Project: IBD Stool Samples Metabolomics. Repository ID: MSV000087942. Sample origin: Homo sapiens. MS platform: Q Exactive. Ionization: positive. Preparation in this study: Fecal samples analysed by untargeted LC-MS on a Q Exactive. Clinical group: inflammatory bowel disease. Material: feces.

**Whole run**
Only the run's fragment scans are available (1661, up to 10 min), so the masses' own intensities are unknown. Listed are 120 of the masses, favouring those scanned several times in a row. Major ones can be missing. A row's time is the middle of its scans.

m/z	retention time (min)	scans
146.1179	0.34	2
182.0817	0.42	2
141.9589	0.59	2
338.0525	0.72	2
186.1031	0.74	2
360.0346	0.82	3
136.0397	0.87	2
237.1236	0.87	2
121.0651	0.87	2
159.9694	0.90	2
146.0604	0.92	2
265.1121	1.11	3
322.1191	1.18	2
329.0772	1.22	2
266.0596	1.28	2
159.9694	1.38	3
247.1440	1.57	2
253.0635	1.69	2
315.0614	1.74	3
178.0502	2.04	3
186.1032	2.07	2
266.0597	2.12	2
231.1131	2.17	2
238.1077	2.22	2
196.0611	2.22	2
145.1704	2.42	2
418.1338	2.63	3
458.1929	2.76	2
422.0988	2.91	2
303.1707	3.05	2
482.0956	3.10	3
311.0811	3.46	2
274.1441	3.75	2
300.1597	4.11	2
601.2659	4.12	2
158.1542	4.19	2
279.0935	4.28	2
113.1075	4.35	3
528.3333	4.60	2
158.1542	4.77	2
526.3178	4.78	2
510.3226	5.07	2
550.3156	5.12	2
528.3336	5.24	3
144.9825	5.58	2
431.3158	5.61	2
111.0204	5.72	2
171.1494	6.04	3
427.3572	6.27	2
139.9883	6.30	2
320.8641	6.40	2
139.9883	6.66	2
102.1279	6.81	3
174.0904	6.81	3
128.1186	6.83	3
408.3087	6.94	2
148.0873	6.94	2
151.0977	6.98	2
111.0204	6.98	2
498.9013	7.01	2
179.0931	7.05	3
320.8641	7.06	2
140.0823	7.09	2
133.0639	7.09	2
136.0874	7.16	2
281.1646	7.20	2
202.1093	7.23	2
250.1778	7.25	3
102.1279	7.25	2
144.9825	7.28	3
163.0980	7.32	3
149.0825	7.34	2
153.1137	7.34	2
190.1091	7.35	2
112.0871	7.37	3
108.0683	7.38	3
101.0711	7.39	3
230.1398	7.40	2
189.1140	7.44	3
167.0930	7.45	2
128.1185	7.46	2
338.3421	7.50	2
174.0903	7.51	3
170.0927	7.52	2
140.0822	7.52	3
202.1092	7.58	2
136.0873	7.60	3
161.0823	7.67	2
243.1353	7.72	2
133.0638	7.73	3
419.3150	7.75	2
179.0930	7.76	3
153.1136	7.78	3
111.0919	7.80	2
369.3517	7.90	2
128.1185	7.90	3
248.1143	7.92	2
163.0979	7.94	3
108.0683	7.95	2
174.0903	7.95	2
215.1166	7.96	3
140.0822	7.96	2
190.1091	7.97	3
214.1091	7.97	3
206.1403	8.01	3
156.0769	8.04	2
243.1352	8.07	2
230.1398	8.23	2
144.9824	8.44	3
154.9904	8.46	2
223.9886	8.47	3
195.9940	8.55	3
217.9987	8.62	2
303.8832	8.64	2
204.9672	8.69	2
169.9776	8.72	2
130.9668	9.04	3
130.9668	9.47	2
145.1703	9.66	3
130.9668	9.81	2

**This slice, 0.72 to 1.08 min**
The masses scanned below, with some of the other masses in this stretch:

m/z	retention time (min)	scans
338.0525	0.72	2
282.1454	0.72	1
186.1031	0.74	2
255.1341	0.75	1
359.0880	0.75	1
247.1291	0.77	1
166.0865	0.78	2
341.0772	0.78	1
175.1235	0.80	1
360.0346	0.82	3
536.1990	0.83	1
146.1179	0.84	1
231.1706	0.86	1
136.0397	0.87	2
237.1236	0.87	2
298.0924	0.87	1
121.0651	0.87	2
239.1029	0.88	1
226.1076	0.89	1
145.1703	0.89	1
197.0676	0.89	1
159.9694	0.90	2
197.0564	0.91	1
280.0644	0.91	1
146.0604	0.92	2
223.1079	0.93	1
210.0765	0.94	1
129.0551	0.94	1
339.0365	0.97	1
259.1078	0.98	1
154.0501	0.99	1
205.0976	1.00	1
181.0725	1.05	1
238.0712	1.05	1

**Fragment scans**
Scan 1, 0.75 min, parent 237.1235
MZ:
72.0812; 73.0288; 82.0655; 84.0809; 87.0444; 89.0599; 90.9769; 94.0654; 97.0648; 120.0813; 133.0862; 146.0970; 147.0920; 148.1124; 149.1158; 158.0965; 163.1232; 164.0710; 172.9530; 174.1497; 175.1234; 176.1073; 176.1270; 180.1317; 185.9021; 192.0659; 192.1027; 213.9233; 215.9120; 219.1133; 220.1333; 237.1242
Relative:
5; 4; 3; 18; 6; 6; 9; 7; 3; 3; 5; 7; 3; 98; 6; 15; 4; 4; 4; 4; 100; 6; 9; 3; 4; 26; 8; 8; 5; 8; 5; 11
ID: Composition C12H17N2O3+; not identified further. Confidence 1.00.
Structure candidates for C12H18N2O4 [M+H-H2O]+, most likely first: pyrraline, NC(CCCCn1c(C=O)ccc1CO)C(=O)O: 0.25 | none of these: 0.75
Fragment ions: m/z 72.0812 C4H10N+ (loss of C8H7NO3) | m/z 84.0809 C5H10N+ (loss of C7H7NO3) | m/z 87.0444 C4H7O2+ (loss of C8H10N2O) | m/z 94.0654 C6H8N+ (loss of C6H9NO3) | m/z 146.0970 C10H12N+ (loss of C2H5NO3) | m/z 148.1124 C10H14N+ (loss of C2H3NO3) | m/z 158.0965 C11H12N+ (loss of CH5NO3) | m/z 175.1234 C11H15N2+ (loss of CH2O3) | m/z 176.1073 C11H14NO+ (loss of CH3NO2) | m/z 192.0659 C10H10NO3+ (loss of C2H7N) | m/z 192.1027 C11H14NO2+ (loss of CH3NO) | m/z 219.1133 C12H15N2O2+ (loss of H2O) | m/z 237.1242 C12H17N2O3+ precursor

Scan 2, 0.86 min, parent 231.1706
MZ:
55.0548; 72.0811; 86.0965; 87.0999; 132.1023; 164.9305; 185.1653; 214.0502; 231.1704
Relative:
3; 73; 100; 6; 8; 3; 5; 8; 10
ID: [M+H]+ of C11H22N2O3; a weak lead is ValylIsoleucine, CCC(C)C(NC(=O)C(N)C(C)C)C(=O)O or something close to it. Confidence 0.54. Likely class: Carboxylic acids and derivatives.
Fragment ions: m/z 72.0811 C4H10N+ (loss of C7H13NO3) | m/z 86.0965 C5H12N+ (loss of C6H11NO3) | m/z 132.1023 C6H14NO2+ (loss of C5H9NO) | m/z 185.1653 C10H21N2O+ (loss of CH2O2) | m/z 231.1704 C11H23N2O3+ precursor

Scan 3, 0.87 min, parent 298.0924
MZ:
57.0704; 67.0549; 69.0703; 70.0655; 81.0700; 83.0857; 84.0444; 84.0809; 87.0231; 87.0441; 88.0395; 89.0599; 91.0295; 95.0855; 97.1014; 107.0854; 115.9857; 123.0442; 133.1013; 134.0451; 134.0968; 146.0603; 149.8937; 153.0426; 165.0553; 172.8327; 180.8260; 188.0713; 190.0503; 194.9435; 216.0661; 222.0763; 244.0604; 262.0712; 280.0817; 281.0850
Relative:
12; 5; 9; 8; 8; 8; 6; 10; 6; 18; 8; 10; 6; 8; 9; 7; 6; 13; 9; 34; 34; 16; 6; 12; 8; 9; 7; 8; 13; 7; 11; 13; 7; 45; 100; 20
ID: Composition C13H16NO7+; not identified further. Confidence 0.99.
Fragment ions: m/z 57.0704 C4H9+ | m/z 67.0549 C5H7+ | m/z 69.0703 C5H9+ | m/z 70.0655 C4H8N+ | m/z 81.0700 C6H9+ | m/z 83.0857 C6H11+ | m/z 84.0444 C4H6NO+ | m/z 84.0809 C5H10N+ | m/z 87.0441 C4H7O2+ | m/z 88.0395 C3H6NO2+ | m/z 89.0599 C4H9O2+ | m/z 95.0855 C7H11+ | m/z 97.1014 C7H13+ | m/z 107.0854 C8H11+ (loss of C5H5NO7) | m/z 123.0442 C7H7O2+ (loss of C6H9NO5) | m/z 133.1013 C10H13+ (loss of C3H3NO7) | m/z 134.0451 C4H8NO4+ (loss of C9H8O3) | m/z 134.0968 C9H12N+ (loss of C4H4O7) | m/z 146.0603 C9H8NO+ (loss of C4H8O6) | m/z 153.0426 C7H7NO3+• | m/z 165.0553 C9H9O3+ (loss of C4H7NO4) | m/z 188.0713 C11H10NO2+ (loss of C2H6O5) | m/z 190.0503 C10H8NO3+ (loss of C3H8O4) | m/z 216.0661 C12H10NO3+ | m/z 222.0763 C11H12NO4+ (loss of C2H4O3) | m/z 244.0604 C13H10NO4+ (loss of 3 H2O) | m/z 262.0712 C13H12NO5+ (loss of 2 H2O) | m/z 280.0817 C13H14NO6+ (loss of H2O)

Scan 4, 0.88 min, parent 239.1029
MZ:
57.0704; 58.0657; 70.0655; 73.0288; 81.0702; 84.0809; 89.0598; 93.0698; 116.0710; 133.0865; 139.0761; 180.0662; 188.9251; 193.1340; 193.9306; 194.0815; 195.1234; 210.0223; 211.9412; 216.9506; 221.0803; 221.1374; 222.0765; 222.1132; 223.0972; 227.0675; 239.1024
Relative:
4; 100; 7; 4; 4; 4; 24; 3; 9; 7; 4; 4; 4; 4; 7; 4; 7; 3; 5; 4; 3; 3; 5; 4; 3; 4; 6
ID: Likely formula C11H14N2O4 ([M+H]+, ion C11H15N2O4+). Confidence 0.81.
Fragment ions: m/z 57.0704 C4H9+ (loss of C7H6N2O4) | m/z 58.0657 C3H8N+ (loss of C8H7NO4) | m/z 70.0655 C4H8N+ (loss of C7H7NO4) | m/z 73.0288 C3H5O2+ (loss of C8H10N2O2) | m/z 81.0702 C6H9+ (loss of C5H6N2O4) | m/z 89.0598 C4H9O2+ (loss of C7H6N2O2) | m/z 116.0710 C5H10NO2+ (loss of C6H5NO2) | m/z 222.0765 C11H12NO4+ (loss of NH3) | m/z 239.1024 C11H15N2O4+ precursor

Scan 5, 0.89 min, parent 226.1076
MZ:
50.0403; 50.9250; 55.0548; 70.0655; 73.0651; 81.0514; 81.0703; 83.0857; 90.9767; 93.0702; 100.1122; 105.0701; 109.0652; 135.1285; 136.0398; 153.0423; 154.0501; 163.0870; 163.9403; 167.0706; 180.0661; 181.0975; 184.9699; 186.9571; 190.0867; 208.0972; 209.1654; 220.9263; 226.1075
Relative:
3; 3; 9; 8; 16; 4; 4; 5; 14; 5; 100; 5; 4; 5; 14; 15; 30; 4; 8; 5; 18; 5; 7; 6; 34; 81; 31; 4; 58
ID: Likely formula C11H15NO4 ([M+H]+, ion C11H16NO4+). Confidence 0.95. Likely class: Benzene and substituted derivatives.
Structure candidates for C11H15NO4 [M+H]+, most likely first: CC(O)C(C)Nc1cc(C(=O)O)ccc1O (in silico): 0.13 | none of these: 0.87
Fragment ions: m/z 55.0548 C4H7+ (loss of C7H9NO4) | m/z 70.0655 C4H8N+ (loss of C7H8O4) | m/z 73.0651 C4H9O+ (loss of C7H7NO3) | m/z 81.0703 C6H9+ (loss of C5H7NO4) | m/z 83.0857 C6H11+ (loss of C5H5NO4) | m/z 93.0702 C7H9+ (loss of C4H7NO4) | m/z 105.0701 C8H9+ (loss of C3H7NO4) | m/z 109.0652 C7H9O+ (loss of C4H7NO3) | m/z 136.0398 C7H6NO2+ (loss of C4H10O2) | m/z 153.0423 C7H7NO3+• | m/z 154.0501 C7H8NO3+ (loss of C4H8O) | m/z 167.0706 C9H11O3+ (loss of C2H5NO) | m/z 180.0661 C9H10NO3+ (loss of C2H6O) | m/z 190.0867 C11H12NO2+ (loss of 2 H2O) | m/z 208.0972 C11H14NO3+ (loss of H2O) | m/z 226.1075 C11H16NO4+ precursor

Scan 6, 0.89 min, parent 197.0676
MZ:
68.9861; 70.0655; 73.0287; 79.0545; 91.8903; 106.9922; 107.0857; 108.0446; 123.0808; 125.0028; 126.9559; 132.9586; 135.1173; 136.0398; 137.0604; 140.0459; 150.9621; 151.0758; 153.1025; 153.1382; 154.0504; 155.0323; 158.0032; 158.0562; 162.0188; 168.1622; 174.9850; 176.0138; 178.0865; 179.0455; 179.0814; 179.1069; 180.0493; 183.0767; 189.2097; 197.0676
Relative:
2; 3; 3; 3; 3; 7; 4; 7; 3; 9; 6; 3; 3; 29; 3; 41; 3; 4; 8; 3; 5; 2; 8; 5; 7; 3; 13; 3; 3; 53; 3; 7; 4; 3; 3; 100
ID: Composition C7H9N4O3+; not identified further.

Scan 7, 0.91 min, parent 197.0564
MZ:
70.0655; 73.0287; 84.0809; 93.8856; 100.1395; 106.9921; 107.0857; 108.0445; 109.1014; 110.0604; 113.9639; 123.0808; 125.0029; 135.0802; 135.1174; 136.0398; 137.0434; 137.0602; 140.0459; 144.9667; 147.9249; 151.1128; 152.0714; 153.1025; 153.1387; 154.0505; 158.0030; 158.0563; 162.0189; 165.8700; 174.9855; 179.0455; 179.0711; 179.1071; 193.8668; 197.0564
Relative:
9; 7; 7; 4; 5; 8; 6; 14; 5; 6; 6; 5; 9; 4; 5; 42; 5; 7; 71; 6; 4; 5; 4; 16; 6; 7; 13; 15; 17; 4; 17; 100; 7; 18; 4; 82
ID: Likely formula C8H8N2O4 ([M+H]+, ion C8H9N2O4+). Confidence 0.85.
Structure candidates for C8H8N2O4 [M+H]+, most likely first: 5-(carbamoylamino)-2-hydroxybenzoic acid, NC(=O)Nc1ccc(O)c(C(=O)O)c1: 0.53 | 3-(6-methyl-2,4-dioxo-1H-pyrimidin-5-yl)prop-2-enoic acid, Cc1[nH]c(=O)[nH]c(=O)c1C=CC(=O)O: 0.05 | none of these: 0.42
Fragment ions: m/z 73.0287 C3H5O2+ (loss of C5H4N2O2) | m/z 108.0445 C6H6NO+ (loss of C2H3NO3) | m/z 110.0604 C6H8NO+ (loss of C2HNO3) | m/z 136.0398 C7H6NO2+ (loss of CH3NO2) | m/z 154.0505 C7H8NO3+ (loss of HNCO) | m/z 179.0455 C8H7N2O3+ (loss of H2O) | m/z 197.0564 C8H9N2O4+ precursor

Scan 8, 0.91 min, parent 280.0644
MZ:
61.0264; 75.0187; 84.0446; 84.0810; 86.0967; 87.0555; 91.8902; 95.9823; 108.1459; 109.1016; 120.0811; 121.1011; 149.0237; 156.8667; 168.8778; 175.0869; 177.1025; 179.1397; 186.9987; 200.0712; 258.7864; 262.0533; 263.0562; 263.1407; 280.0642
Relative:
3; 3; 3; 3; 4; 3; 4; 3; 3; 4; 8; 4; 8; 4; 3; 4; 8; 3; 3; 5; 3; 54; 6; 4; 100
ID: Precursor loses H2O to 262.0533. Formula candidates: C13H14NO4S+ 0.71. The first would be C13H13NO4S as [M+H]+. If C13H14NO4S+: fragments: 262.0533 C13H12NO3S+, 200.0712 C12H10NO2+, 149.0237 C8H5O3+, 120.0811 C8H10N+, 84.0810 C5H10N+, 84.0446 C4H6NO+.

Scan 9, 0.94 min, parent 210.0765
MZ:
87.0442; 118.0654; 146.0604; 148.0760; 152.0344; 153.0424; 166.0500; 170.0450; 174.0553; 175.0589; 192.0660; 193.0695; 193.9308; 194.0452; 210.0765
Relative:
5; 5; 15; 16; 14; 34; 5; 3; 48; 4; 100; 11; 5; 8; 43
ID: Likely formula C10H11NO4 ([M+H]+, ion C10H12NO4+). Confidence 0.92.
Structure candidates for C10H11NO4 [M+H]+, most likely first: CC(=O)CNc1cc(C(=O)O)ccc1O: 0.24 | none of these: 0.76
Fragment ions: m/z 87.0442 C4H7O2+ (loss of C6H5NO2) | m/z 118.0654 C8H8N+ (loss of C2H4O4) | m/z 146.0604 C9H8NO+ (loss of CH2O2 + H2O) | m/z 148.0760 C9H10NO+ (loss of CH2O3) | m/z 152.0344 C7H6NO3+ (loss of C3H6O) | m/z 153.0424 C7H7NO3+• | m/z 166.0500 C8H8NO3+ (loss of C2H4O) | m/z 174.0553 C10H8NO2+ (loss of 2 H2O) | m/z 192.0660 C10H10NO3+ (loss of H2O) | m/z 194.0452 C9H8NO4+ (loss of CH4) | m/z 210.0765 C10H12NO4+ precursor

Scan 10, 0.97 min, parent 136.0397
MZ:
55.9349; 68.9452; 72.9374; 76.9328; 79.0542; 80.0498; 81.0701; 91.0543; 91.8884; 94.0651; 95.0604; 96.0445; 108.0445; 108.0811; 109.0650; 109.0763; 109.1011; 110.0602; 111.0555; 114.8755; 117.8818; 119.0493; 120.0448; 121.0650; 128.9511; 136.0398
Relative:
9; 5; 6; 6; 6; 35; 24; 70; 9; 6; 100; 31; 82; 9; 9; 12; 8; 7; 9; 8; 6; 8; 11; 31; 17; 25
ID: Best ion formula, uncertain: C7H6NO2+. Possibly formed in the source.

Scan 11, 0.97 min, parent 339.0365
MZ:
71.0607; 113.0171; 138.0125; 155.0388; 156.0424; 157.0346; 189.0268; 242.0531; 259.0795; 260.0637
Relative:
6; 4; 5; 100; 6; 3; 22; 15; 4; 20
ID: [M+H]+ of C8H14N6O3S3; best candidate, uncertain: NC(N)=Nc1nc(CSCCC(=O)NS(N)(=O)=O)cs1. Confidence 0.68.
Structure candidates for C8H14N6O3S3 [M+H]+, most likely first: NC(N)=Nc1nc(CSCCC(=O)NS(N)(=O)=O)cs1: 0.68 | NC(N)=Nc1nc(CSCCC(N)=NS(=O)(=O)O)cs1: 0.14 | none of these: 0.18
Fragment ions: m/z 71.0607 C3H7N2+ | m/z 138.0125 C5H4N3S+ | m/z 155.0388 C5H7N4S+ (loss of C3H8N2O3S2) | m/z 189.0268 C5H9N4S2+ (loss of C3H6N2O3S) | m/z 242.0531 C8H12N5S2+ (loss of H3NO3S) | m/z 260.0637 C8H14N5OS2+ (loss of HNO2S)

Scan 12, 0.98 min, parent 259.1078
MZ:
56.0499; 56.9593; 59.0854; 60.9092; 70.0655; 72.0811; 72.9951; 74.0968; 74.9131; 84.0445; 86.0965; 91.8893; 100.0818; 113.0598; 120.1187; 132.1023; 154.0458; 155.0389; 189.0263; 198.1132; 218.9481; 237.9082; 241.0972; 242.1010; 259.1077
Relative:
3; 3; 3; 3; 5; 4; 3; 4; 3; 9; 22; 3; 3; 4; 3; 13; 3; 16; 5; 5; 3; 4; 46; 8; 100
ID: Best ion formula, uncertain: C14H15N2O3+. A better scan would help confirm this.

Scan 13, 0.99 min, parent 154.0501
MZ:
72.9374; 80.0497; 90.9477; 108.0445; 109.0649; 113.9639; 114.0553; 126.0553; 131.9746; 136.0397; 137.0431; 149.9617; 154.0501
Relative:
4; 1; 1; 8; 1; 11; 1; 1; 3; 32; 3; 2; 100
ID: Likely formula C7H7NO3 ([M+H]+, ion C7H8NO3+). Confidence 0.96.
Structure candidates for C7H7NO3 [M+H]+, most likely first: 5-Aminosalicylic acid, Nc1ccc(O)c(C(=O)O)c1: 0.32 | Iso-maleimycin, O=C1NC(=O)C2=C1CC(O)C2: 0.06 | 2-Amino-5-hydroxybenzoic acid, Nc1ccc(O)cc1C(=O)O: 0.06 | 3-Hydroxyanthranilic acid, Nc1c(O)cccc1C(=O)O: 0.06 | none of these: 0.50
Fragment ions: m/z 108.0445 C6H6NO+ (loss of CH2O2) | m/z 126.0553 C6H8NO2+ (loss of CO) | m/z 136.0397 C7H6NO2+ (loss of H2O) | m/z 154.0501 C7H8NO3+ precursor

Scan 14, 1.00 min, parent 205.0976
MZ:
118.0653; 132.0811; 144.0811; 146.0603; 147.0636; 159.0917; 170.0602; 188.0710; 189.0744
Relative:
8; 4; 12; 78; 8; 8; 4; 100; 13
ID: Neutral formula C11H12N2O2 ([M+H]+); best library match Tryptophan, SMILES NC(Cc1c[nH]c2ccccc12)C(=O)O. Ambiguous: O=C(O)CNCc1c[nH]c2ccccc12 fits too.
Fragment ions: m/z 118.0653 C8H8N+ (loss of C3H5NO2) | m/z 132.0811 C9H10N+ (loss of C2H3NO2) | m/z 144.0811 C10H10N+ (loss of CH3NO2) | m/z 146.0603 C9H8NO+ (loss of C2H5NO) | m/z 159.0917 C10H11N2+ (loss of CH2O2) | m/z 170.0602 C11H8NO+ (loss of H2O + NH3) | m/z 188.0710 C11H10NO2+ (loss of NH3)

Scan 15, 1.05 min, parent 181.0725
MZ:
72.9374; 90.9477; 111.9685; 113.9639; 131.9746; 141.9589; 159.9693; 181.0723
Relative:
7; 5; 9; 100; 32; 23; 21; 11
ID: Composition C7H9N4O2+; not identified further. Some main peaks are unassigned, so the spectrum may be mixed.

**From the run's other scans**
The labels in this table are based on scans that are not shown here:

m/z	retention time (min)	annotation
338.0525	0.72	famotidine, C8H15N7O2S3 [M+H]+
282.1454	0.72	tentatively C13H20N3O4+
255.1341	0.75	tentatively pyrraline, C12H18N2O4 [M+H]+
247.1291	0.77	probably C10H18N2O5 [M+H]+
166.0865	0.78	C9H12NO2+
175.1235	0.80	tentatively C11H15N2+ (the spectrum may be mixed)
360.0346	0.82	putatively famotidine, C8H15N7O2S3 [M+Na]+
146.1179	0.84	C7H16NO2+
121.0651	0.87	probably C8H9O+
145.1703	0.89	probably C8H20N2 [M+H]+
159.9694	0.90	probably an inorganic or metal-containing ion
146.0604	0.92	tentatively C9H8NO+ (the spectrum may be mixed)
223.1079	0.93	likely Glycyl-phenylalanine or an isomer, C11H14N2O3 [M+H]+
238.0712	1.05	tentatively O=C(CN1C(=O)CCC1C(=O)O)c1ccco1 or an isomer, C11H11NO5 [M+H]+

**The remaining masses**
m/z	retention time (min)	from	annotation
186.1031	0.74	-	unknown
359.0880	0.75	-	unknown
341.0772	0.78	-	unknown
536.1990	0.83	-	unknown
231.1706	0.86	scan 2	tentatively ValylIsoleucine or an isomer, C11H22N2O3 [M+H]+
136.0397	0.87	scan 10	tentatively C7H6NO2+
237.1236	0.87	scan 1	C12H17N2O3+
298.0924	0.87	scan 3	C13H16NO7+
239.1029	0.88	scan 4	probably C11H14N2O4 [M+H]+
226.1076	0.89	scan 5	probably C11H15NO4 [M+H]+
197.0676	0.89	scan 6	probably C7H9N4O3+
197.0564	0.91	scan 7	probably C8H8N2O4 [M+H]+
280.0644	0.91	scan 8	unknown
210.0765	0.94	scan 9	probably C10H11NO4 [M+H]+
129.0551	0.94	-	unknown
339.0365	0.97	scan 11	tentatively NC(N)=Nc1nc(CSCCC(=O)NS(N)(=O)=O)cs1, C8H14N6O3S3 [M+H]+
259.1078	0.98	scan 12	tentatively C14H15N2O3+
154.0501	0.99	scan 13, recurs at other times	probably C7H7NO3 [M+H]+ (perhaps background, or a peak's tail)
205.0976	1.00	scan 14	putatively Tryptophan or an isomer, C11H12N2O2 [M+H]+
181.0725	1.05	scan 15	probably C7H9N4O2+ (the spectrum may be mixed)